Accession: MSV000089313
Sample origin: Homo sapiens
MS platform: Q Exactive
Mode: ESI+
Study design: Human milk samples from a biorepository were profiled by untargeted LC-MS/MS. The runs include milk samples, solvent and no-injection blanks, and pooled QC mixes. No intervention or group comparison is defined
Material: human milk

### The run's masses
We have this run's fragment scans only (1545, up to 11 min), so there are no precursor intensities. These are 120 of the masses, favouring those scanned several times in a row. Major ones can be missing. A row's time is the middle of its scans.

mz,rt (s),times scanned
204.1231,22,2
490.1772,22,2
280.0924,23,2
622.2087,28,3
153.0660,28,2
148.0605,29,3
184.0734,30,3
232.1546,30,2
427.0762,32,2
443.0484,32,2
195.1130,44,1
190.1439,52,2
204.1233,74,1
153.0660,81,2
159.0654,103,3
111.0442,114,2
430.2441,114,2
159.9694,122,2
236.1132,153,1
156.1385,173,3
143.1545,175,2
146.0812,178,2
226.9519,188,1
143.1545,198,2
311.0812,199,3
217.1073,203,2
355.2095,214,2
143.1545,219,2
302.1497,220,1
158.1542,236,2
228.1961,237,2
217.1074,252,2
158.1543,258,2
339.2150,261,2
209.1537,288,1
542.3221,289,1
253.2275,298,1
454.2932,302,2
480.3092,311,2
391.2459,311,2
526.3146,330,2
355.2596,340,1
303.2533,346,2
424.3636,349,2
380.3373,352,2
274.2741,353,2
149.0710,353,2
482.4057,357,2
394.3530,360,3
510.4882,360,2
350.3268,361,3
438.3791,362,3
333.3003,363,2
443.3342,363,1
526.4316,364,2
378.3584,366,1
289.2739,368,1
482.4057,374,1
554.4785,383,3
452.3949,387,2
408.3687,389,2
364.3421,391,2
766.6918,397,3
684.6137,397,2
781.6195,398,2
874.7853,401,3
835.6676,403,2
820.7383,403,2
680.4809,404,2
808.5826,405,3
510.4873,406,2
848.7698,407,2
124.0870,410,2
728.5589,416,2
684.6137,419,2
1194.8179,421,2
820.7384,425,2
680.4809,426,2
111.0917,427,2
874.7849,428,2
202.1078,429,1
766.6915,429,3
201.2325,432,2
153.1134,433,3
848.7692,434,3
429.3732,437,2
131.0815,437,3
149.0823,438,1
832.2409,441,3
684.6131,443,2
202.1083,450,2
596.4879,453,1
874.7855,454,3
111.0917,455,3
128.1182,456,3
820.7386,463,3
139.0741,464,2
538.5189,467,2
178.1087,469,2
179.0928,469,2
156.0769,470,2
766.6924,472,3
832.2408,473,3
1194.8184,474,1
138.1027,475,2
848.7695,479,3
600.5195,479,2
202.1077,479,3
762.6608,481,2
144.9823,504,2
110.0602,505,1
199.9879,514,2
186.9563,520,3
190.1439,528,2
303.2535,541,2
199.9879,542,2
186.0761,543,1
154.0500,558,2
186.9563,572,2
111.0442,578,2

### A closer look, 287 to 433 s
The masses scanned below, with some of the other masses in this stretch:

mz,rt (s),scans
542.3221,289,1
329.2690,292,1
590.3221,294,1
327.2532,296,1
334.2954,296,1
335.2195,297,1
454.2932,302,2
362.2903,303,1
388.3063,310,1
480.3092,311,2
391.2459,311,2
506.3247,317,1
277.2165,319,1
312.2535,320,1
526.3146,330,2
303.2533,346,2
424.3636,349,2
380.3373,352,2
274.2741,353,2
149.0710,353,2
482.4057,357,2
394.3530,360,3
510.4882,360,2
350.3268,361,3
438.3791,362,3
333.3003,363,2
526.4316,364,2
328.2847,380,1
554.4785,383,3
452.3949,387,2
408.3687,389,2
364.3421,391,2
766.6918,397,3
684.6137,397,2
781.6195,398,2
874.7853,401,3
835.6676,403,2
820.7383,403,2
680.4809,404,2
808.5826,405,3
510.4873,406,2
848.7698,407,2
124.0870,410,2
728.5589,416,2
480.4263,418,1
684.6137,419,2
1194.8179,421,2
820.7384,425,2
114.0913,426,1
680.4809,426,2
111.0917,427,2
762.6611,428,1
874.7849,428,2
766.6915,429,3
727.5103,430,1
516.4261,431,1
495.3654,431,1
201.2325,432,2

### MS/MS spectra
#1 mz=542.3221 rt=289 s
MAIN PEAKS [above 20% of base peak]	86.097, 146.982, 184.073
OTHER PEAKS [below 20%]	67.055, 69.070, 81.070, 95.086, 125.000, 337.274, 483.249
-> Ion formula C26H50NNaO7P+; adduct and structure open. (p = 0.98). Class: Glycerophospholipids.
Peak formulas, by exact mass:
- 483.249: C23H41NaO7P+ loss of C3H9N
- 337.274: C21H37O3+
- 146.982: C2H5NaO4P+
- 95.086: C7H11+
- 86.097: C5H12N+
- 81.070: C6H9+
- 69.070: C5H9+
- 67.055: C5H7+

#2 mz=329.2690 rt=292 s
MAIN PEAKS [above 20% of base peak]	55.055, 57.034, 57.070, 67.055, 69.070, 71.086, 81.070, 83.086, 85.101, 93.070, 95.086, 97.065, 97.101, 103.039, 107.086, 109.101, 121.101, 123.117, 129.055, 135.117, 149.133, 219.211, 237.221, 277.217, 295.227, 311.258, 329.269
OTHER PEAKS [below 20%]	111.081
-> [M+H]+ of MG 16:1, C19H36O4. (p = 0.97).
Peak formulas, by exact mass:
- 329.269: C19H37O4+ (precursor)
- 311.258: C19H35O3+ loss of H2O
- 295.227: C18H31O3+
- 277.217: C18H29O2+
- 237.221: C16H29O+ loss of C3H8O3
- 219.211: C16H27+
- 149.133: C11H17+
- 135.117: C10H15+
- 129.055: C6H9O3+
- 123.117: C9H15+
- 121.101: C9H13+
- 111.081: C7H11O+
- 109.101: C8H13+
- 107.086: C8H11+
- 103.039: C4H7O3+
- 97.101: C7H13+
- 97.065: C6H9O+
- 95.086: C7H11+
- 93.070: C7H9+
- 85.101: C6H13+
- 83.086: C6H11+
- 81.070: C6H9+
- 71.086: C5H11+
- 69.070: C5H9+
- 67.055: C5H7+
- 57.070: C4H9+
- 57.034: C3H5O+
- 55.055: C4H7+

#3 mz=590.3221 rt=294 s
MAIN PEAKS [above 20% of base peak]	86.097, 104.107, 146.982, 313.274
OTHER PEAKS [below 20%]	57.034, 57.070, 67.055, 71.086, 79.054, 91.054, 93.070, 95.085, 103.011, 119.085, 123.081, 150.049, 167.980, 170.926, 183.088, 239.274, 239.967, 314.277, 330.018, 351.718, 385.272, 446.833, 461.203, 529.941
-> Tentatively the lipid LPC 22:6 (C30H50NO7P, [M+Na]+). This scan alone may not settle the call. (p = 0.65).
Peak formulas, by exact mass:
- 313.274: C19H37O3+
- 239.967: C6H4NNaO6P+
- 239.274: C17H35+
- 146.982: C2H5NaO4P+
- 123.081: C8H11O+
- 119.085: C9H11+
- 104.107: C5H14NO+
- 95.085: C7H11+
- 93.070: C7H9+
- 91.054: C7H7+
- 86.097: C5H12N+
- 79.054: C6H7+
- 71.086: C5H11+
- 67.055: C5H7+
- 57.070: C4H9+
- 57.034: C3H5O+

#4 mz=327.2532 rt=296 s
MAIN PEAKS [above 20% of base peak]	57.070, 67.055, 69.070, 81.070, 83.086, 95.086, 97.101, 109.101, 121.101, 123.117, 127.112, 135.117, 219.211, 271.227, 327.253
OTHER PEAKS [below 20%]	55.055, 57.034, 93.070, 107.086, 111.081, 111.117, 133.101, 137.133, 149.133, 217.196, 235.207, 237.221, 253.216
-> Ion formula C19H35O4+; adduct and structure open. (p = 1.00).
Peak formulas, by exact mass:
- 327.253: C19H35O4+ (precursor)
- 271.227: C16H31O3+ loss of C3H4O
- 253.216: C16H29O2+ loss of C3H6O2
- 237.221: C16H29O+ loss of C3H6O3
- 235.207: C16H27O+ loss of C3H8O3
- 219.211: C16H27+
- 217.196: C16H25+
- 149.133: C11H17+
- 137.133: C10H17+
- 135.117: C10H15+
- 133.101: C10H13+
- 127.112: C8H15O+
- 123.117: C9H15+
- 121.101: C9H13+
- 111.117: C8H15+
- 111.081: C7H11O+
- 109.101: C8H13+
- 107.086: C8H11+
- 97.101: C7H13+
- 95.086: C7H11+
- 93.070: C7H9+
- 83.086: C6H11+
- 81.070: C6H9+
- 69.070: C5H9+
- 67.055: C5H7+
- 57.070: C4H9+
- 57.034: C3H5O+
- 55.055: C4H7+

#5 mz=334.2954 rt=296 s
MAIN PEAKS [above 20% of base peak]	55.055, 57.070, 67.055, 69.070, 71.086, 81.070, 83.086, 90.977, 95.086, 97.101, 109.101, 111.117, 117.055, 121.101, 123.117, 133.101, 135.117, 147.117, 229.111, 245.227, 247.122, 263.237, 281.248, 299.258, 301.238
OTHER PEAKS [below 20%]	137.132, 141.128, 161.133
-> Level 3: C18H36O4 | [M+NH4]+ | 9,10-Dihydroxystearic acid or isomer | C(CCCCCC)CC(O)C(O)CCCCCCCC(=O)O Shorthand FA 18:0;O2. Chain, branch and double-bond positions are not determined. Compound class: Lipids and lipid-like molecules / Fatty Acyls.
Peak formulas, by exact mass:
- 299.258: C18H35O3+ loss of H2O + NH3
- 281.248: C18H33O2+ loss of 2 H2O + NH3
- 263.237: C18H31O+
- 245.227: C18H29+
- 109.101: C8H13+
- 97.101: C7H13+
- 95.086: C7H11+
- 83.086: C6H11+
- 81.070: C6H9+
- 71.086: C5H11+
- 69.070: C5H9+
- 67.055: C5H7+
- 57.070: C4H9+
- 55.055: C4H7+

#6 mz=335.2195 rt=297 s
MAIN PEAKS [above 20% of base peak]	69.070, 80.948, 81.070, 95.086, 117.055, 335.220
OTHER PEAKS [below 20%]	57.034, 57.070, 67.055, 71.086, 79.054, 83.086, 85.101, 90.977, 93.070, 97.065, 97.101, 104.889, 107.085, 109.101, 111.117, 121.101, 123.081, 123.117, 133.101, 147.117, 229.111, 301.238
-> Ion formula C18H32NaO4+; adduct and structure open. This ion alone may not settle the call. (p = 0.97).
Peak formulas, by exact mass:
- 335.220: C18H32NaO4+ (precursor)
- 147.117: C11H15+
- 133.101: C10H13+
- 123.117: C9H15+
- 123.081: C8H11O+
- 121.101: C9H13+
- 117.055: C5H9O3+
- 111.117: C8H15+
- 109.101: C8H13+
- 107.085: C8H11+
- 97.101: C7H13+
- 97.065: C6H9O+
- 95.086: C7H11+
- 93.070: C7H9+
- 85.101: C6H13+
- 83.086: C6H11+
- 81.070: C6H9+
- 79.054: C6H7+
- 71.086: C5H11+
- 69.070: C5H9+
- 67.055: C5H7+
- 57.070: C4H9+
- 57.034: C3H5O+

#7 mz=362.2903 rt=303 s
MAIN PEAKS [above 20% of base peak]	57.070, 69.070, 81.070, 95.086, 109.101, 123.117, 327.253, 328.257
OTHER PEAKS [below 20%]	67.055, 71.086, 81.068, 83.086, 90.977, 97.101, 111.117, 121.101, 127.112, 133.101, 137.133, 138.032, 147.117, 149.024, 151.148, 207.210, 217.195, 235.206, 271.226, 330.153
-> Likely formula C19H36O5 ([M+NH4]+, ion C19H40NO5+). (p = 0.93).
Peak formulas, by exact mass:
- 327.253: C19H35O4+ loss of H2O + NH3
- 235.206: C16H27O+
- 217.195: C16H25+
- 151.148: C11H19+
- 147.117: C11H15+
- 137.133: C10H17+
- 133.101: C10H13+
- 127.112: C8H15O+
- 123.117: C9H15+
- 121.101: C9H13+
- 111.117: C8H15+
- 109.101: C8H13+
- 97.101: C7H13+
- 95.086: C7H11+
- 83.086: C6H11+
- 81.070: C6H9+
- 71.086: C5H11+
- 69.070: C5H9+
- 67.055: C5H7+
- 57.070: C4H9+

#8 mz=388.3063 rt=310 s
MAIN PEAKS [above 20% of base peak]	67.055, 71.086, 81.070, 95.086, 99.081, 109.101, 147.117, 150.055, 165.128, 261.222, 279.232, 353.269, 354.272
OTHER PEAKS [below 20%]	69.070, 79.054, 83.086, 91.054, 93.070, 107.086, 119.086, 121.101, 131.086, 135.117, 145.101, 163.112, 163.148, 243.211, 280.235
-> Ion formula C21H42NO5+; adduct and structure open. (p = 1.00).
Peak formulas, by exact mass:
- 353.269: C21H37O4+ loss of H2O + NH3
- 279.232: C18H31O2+
- 261.222: C18H29O+
- 243.211: C18H27+
- 165.128: C11H17O+
- 163.148: C12H19+
- 163.112: C11H15O+
- 150.055: C8H8NO2+
- 147.117: C11H15+
- 145.101: C11H13+
- 135.117: C10H15+
- 131.086: C10H11+
- 121.101: C9H13+
- 119.086: C9H11+
- 109.101: C8H13+
- 107.086: C8H11+
- 99.081: C6H11O+
- 95.086: C7H11+
- 93.070: C7H9+
- 91.054: C7H7+
- 83.086: C6H11+
- 81.070: C6H9+
- 79.054: C6H7+
- 71.086: C5H11+
- 69.070: C5H9+
- 67.055: C5H7+

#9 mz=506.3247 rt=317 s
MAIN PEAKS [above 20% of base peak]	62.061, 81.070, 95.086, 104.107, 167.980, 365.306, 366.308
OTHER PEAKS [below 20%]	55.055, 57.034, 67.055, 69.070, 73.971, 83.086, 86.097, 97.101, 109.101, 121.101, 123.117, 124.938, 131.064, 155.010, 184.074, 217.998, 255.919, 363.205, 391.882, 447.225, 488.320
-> Ion formula C25H49NO7P+; adduct and structure open. (p = 0.99). Class: Glycerophospholipids.
Peak formulas, by exact mass:
- 365.306: C23H41O3+
- 184.074: C5H15NO4P+
- 155.010: C3H8O5P+
- 123.117: C9H15+
- 121.101: C9H13+
- 109.101: C8H13+
- 104.107: C5H14NO+
- 97.101: C7H13+
- 95.086: C7H11+
- 86.097: C5H12N+
- 83.086: C6H11+
- 81.070: C6H9+
- 69.070: C5H9+
- 67.055: C5H7+
- 62.061: C2H8NO+
- 57.034: C3H5O+
- 55.055: C4H7+

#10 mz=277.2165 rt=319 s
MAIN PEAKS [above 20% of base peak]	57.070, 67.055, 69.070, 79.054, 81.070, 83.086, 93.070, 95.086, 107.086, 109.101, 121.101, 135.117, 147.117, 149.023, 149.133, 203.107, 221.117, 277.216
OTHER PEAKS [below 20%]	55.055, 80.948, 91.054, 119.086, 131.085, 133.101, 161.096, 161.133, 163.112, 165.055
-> Ion formula C18H29O2+; adduct and structure open. (p = 1.00). Class: Fatty Acyls.
Peak formulas, by exact mass:
- 277.216: C18H29O2+ (precursor)
- 163.112: C11H15O+
- 161.133: C12H17+
- 161.096: C11H13O+
- 149.133: C11H17+
- 147.117: C11H15+
- 135.117: C10H15+
- 133.101: C10H13+
- 131.085: C10H11+
- 121.101: C9H13+
- 119.086: C9H11+
- 109.101: C8H13+
- 107.086: C8H11+
- 95.086: C7H11+
- 93.070: C7H9+
- 91.054: C7H7+
- 83.086: C6H11+
- 81.070: C6H9+
- 79.054: C6H7+
- 69.070: C5H9+
- 67.055: C5H7+
- 57.070: C4H9+
- 55.055: C4H7+

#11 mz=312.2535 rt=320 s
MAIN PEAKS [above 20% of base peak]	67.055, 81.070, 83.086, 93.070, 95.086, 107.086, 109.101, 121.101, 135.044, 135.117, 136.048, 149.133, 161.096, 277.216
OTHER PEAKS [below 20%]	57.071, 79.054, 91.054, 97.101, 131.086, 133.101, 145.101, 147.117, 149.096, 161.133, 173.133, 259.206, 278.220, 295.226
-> Ion formula C18H34NO3+; adduct and structure open. (p = 0.98).
Peak formulas, by exact mass:
- 295.226: C18H31O3+ loss of NH3
- 277.216: C18H29O2+ loss of H2O + NH3
- 259.206: C18H27O+ loss of 2 H2O + NH3
- 161.133: C12H17+
- 161.096: C11H13O+
- 149.133: C11H17+
- 149.096: C10H13O+
- 147.117: C11H15+
- 145.101: C11H13+
- 135.117: C10H15+
- 135.044: C8H7O2+
- 133.101: C10H13+
- 131.086: C10H11+
- 121.101: C9H13+
- 109.101: C8H13+
- 107.086: C8H11+
- 97.101: C7H13+
- 95.086: C7H11+
- 93.070: C7H9+
- 91.054: C7H7+
- 83.086: C6H11+
- 81.070: C6H9+
- 79.054: C6H7+
- 67.055: C5H7+
- 57.071: C4H9+

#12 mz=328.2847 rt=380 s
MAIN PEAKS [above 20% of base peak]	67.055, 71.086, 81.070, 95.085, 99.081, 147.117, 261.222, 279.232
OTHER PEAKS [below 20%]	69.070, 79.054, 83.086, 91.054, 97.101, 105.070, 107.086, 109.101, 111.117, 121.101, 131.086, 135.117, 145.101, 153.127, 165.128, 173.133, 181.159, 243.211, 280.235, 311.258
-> Ion formula C19H38NO3+; adduct and structure open. (p = 0.99). Class: Fatty Acyls.
Peak formulas, by exact mass:
- 311.258: C19H35O3+ loss of NH3
- 279.232: C18H31O2+
- 261.222: C18H29O+
- 243.211: C18H27+
- 181.159: C12H21O+
- 173.133: C13H17+
- 165.128: C11H17O+
- 153.127: C10H17O+
- 147.117: C11H15+
- 145.101: C11H13+
- 135.117: C10H15+
- 131.086: C10H11+
- 121.101: C9H13+
- 111.117: C8H15+
- 109.101: C8H13+
- 107.086: C8H11+
- 105.070: C8H9+
- 99.081: C6H11O+
- 97.101: C7H13+
- 95.085: C7H11+
- 91.054: C7H7+
- 83.086: C6H11+
- 81.070: C6H9+
- 79.054: C6H7+
- 71.086: C5H11+
- 69.070: C5H9+
- 67.055: C5H7+

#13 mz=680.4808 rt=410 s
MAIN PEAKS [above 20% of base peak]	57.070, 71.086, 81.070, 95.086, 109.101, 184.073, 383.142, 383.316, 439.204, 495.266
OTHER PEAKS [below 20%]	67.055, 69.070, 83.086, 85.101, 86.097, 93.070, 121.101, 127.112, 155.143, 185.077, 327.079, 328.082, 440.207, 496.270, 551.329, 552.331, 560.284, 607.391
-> Ion formula C42H67NO4P+; adduct and structure open. (p = 0.96). Class: Organic phosphoric acids and derivatives.
Peak formulas, by exact mass:
- 607.391: C38H56O4P+ loss of C4H11N
- 551.329: C34H48O4P+
- 495.266: C30H40O4P+
- 439.204: C26H32O4P+
- 383.142: C22H24O4P+
- 327.079: C18H16O4P+
- 184.073: C5H15NO4P+
- 155.143: C10H19O+
- 127.112: C8H15O+
- 121.101: C9H13+
- 109.101: C8H13+
- 95.086: C7H11+
- 93.070: C7H9+
- 85.101: C6H13+
- 83.086: C6H11+
- 81.070: C6H9+
- 71.086: C5H11+
- 69.070: C5H9+
- 67.055: C5H7+
- 57.070: C4H9+

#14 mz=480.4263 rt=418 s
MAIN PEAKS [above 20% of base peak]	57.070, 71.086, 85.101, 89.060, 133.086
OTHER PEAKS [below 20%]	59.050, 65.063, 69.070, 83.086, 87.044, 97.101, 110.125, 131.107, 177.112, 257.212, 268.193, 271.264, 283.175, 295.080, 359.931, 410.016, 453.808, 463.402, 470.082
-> Likely formula C26H54O6 ([M+NH4]+, ion C26H58NO6+). (p = 0.90). Class: Organooxygen compounds.
Peak formulas, by exact mass:
- 257.212: C15H29O3+
- 131.107: C7H15O2+
- 97.101: C7H13+
- 87.044: C4H7O2+
- 85.101: C6H13+
- 83.086: C6H11+
- 71.086: C5H11+
- 69.070: C5H9+
- 59.050: C3H7O+
- 57.070: C4H9+
Possible structures for C26H54O6 [M+NH4]+ (probability):
- 2-[2-[2-[2-(2-hexadecoxyethoxy)ethoxy]ethoxy]ethoxy]ethanol, CCCCCCCCCCCCCCCCOCCOCCOCCOCCOCCO, p=46%
- not listed, p=54%

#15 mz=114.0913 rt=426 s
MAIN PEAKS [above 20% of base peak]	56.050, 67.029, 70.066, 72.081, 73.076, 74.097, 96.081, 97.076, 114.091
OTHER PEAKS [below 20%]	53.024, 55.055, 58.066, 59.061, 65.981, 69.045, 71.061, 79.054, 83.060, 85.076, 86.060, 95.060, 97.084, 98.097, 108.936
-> Likely formula C6H11NO ([M+H]+, ion C6H12NO+). (p = 0.74).
Peak formulas, by exact mass:
- 114.091: C6H12NO+ (precursor)
- 96.081: C6H10N+ loss of H2O
- 86.060: C4H8NO+ loss of C2H4
- 79.054: C6H7+ loss of H2O + NH3
- 72.081: C4H10N+ loss of C2H2O
- 70.066: C4H8N+ loss of C2H4O
- 58.066: C3H8N+ loss of C3H4O
- 56.050: C3H6N+ loss of C3H6O
- 55.055: C4H7+ loss of C2H5NO

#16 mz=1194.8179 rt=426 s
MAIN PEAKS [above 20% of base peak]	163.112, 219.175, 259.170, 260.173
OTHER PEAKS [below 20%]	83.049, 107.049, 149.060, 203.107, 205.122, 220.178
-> Likely Antioxidant 1010, CC(C)(C)c1cc(CCC(=O)OCC(COC(=O)CCc2cc(C(C)(C)C)c(O)c(C(C)(C)C)c2)(COC(=O)CCc2cc(C(C)(C)C)c(O)c(C(C)(C)C)c2)COC(=O)CCc2cc(C(C)(C)C)c(O)c(C(C)(C)C)c2)cc(C(C)(C)C)c1O (C73H108O12, [M+NH4]+). (p = 0.73).
Peak formulas, by exact mass:
- 259.170: C17H23O2+
- 219.175: C15H23O+ (*Cc1cc(C(C)(C)C)c(O)c(C(C)(C)C)c1)
- 205.122: C13H17O2+
- 203.107: C13H15O2+
- 163.112: C11H15O+
- 149.060: C9H9O2+
- 107.049: C7H7O+ hydroxybenzyl
- 83.049: C5H7O+
Possible structures for C73H108O12 [M+NH4]+ (probability):
- Antioxidant 1010, CC(C)(C)c1cc(CCC(=O)OCC(COC(=O)CCc2cc(C(C)(C)C)c(O)c(C(C)(C)C)c2)(COC(=O)CCc2cc(C(C)(C)C)c(O)c(C(C)(C)C)c2)COC(=O)CCc2cc(C(C)(C)C)c(O)c(C(C)(C)C)c2)cc(C(C)(C)C)c1O, p=73%
- not listed, p=27%

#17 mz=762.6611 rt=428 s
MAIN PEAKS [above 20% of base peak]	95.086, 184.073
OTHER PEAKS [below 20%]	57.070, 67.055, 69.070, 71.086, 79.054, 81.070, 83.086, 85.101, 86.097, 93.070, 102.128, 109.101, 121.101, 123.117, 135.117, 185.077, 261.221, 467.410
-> Low-mass fragments fit 121.101 C9H13+, 109.101 C8H13+, 102.128 C6H16N+, 95.086 C7H11+, 86.097 C5H12N+, 85.101 C6H13+, 83.086 C6H11+, 81.070 C6H9+, 71.086 C5H11+, 69.070 C5H9+, 67.055 C5H7+, 57.070 C4H9+.

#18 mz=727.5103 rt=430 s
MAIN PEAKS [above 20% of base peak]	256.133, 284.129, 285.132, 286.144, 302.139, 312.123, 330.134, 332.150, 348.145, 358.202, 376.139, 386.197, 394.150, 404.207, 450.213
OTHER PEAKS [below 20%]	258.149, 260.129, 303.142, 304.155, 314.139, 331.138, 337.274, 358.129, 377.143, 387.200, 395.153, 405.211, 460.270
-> Formula candidates: C39H71N2O10+ 0.48.

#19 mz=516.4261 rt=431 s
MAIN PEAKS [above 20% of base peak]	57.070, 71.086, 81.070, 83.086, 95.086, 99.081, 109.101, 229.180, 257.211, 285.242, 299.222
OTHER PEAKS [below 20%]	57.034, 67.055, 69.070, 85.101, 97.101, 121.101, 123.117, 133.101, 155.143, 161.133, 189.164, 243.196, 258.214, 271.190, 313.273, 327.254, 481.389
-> Best ion formula, uncertain: C29H58NO6+.
Peak formulas, by exact mass:
- 481.389: C29H53O5+ loss of H2O + NH3
- 327.254: C19H35O4+
- 313.273: C19H37O3+
- 299.222: C17H31O4+
- 285.242: C17H33O3+
- 271.190: C15H27O4+
- 257.211: C15H29O3+
- 243.196: C14H27O3+
- 229.180: C13H25O3+
- 189.164: C14H21+
- 161.133: C12H17+
- 155.143: C10H19O+
- 133.101: C10H13+
- 123.117: C9H15+
- 121.101: C9H13+
- 109.101: C8H13+
- 99.081: C6H11O+
- 97.101: C7H13+
- 95.086: C7H11+
- 85.101: C6H13+
- 83.086: C6H11+
- 81.070: C6H9+
- 71.086: C5H11+
- 69.070: C5H9+
- 67.055: C5H7+
- 57.070: C4H9+
- 57.034: C3H5O+

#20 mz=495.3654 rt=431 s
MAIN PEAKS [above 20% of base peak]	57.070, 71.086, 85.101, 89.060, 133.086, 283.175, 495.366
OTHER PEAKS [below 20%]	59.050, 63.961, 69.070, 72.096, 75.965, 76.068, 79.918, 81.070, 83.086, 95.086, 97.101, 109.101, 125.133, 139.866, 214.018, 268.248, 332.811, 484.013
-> Low-mass fragments fit 133.086 C6H13O3+, 125.133 C9H17+, 109.101 C8H13+, 97.101 C7H13+, 95.086 C7H11+, 89.060 C4H9O2+, 85.101 C6H13+, 83.086 C6H11+, 81.070 C6H9+, 71.086 C5H11+, 69.070 C5H9+, 59.050 C3H7O+, 57.070 C4H9+. Formula candidates: C24H51N2O8+ 0.09.

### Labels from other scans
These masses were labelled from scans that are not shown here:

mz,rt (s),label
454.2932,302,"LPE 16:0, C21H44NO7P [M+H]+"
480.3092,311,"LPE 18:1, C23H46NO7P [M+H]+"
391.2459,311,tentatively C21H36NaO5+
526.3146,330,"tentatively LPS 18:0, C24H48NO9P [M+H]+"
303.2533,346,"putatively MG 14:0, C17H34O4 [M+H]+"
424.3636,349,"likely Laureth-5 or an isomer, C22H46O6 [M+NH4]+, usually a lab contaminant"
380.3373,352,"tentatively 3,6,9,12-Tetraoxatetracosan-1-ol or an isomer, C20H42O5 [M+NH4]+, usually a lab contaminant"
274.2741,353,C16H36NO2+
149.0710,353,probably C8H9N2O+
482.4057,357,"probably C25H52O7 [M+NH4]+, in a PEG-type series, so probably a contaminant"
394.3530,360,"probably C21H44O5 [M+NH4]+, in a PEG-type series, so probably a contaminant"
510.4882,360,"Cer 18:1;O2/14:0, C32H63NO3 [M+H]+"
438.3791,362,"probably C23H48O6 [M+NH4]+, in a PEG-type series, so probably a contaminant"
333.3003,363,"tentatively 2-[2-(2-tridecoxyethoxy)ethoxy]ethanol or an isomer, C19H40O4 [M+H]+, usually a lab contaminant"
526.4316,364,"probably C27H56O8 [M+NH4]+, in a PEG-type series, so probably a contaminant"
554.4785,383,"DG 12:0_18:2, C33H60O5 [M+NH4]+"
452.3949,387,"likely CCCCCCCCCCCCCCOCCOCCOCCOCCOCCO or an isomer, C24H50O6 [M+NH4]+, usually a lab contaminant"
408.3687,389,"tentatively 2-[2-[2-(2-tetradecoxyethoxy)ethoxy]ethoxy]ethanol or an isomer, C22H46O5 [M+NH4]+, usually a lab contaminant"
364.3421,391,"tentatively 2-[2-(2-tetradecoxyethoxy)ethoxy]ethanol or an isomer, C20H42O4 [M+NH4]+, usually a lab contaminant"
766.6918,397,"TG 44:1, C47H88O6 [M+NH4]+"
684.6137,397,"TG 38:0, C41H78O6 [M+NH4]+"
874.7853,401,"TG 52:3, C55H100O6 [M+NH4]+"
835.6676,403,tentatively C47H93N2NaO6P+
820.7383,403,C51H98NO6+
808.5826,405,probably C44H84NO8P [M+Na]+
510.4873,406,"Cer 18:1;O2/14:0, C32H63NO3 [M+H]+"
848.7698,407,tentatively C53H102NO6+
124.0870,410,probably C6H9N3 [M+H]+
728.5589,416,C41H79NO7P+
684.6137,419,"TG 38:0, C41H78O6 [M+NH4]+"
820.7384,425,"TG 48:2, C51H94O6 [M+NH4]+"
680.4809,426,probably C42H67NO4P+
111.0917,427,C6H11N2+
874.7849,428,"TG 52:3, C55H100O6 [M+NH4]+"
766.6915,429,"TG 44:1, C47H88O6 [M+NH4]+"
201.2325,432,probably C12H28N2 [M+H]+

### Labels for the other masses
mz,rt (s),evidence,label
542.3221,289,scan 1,C26H50NNaO7P+
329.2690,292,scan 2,"MG 16:1, C19H36O4 [M+H]+"
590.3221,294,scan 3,"tentatively LPC 22:6, C30H50NO7P [M+Na]+"
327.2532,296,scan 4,C19H35O4+
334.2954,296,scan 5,"tentatively 9,10-Dihydroxystearic acid or an isomer, C18H36O4 [M+NH4]+"
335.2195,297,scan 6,probably C18H32NaO4+
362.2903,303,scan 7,probably C19H36O5 [M+NH4]+
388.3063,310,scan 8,C21H42NO5+
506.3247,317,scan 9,C25H49NO7P+
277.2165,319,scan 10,C18H29O2+
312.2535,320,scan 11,C18H34NO3+
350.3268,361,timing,"probably [M+NH4]+ of the molecule that gives 333.3003 (tentatively 2-[2-(2-tridecoxyethoxy)ethoxy]ethanol or an isomer), usually a lab contaminant"
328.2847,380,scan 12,C19H38NO3+
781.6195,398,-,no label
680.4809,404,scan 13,C42H67NO4P+
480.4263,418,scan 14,probably C26H54O6 [M+NH4]+
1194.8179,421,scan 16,"likely Antioxidant 1010, C73H108O12 [M+NH4]+, usually a lab contaminant"
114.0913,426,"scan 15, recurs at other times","probably C6H11NO [M+H]+ (perhaps background, or a peak's tail)"
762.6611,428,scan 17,no label
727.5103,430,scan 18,no label
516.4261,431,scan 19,tentatively C29H58NO6+
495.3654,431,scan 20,no label

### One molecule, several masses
- At 363 s, 2 masses probably come from one molecule, tentatively 2-[2-(2-tridecoxyethoxy)ethoxy]ethanol or an isomer (C19H40O4), usually a lab contaminant: 333.3003 [M+H]+ and 350.3268 [M+NH4]+.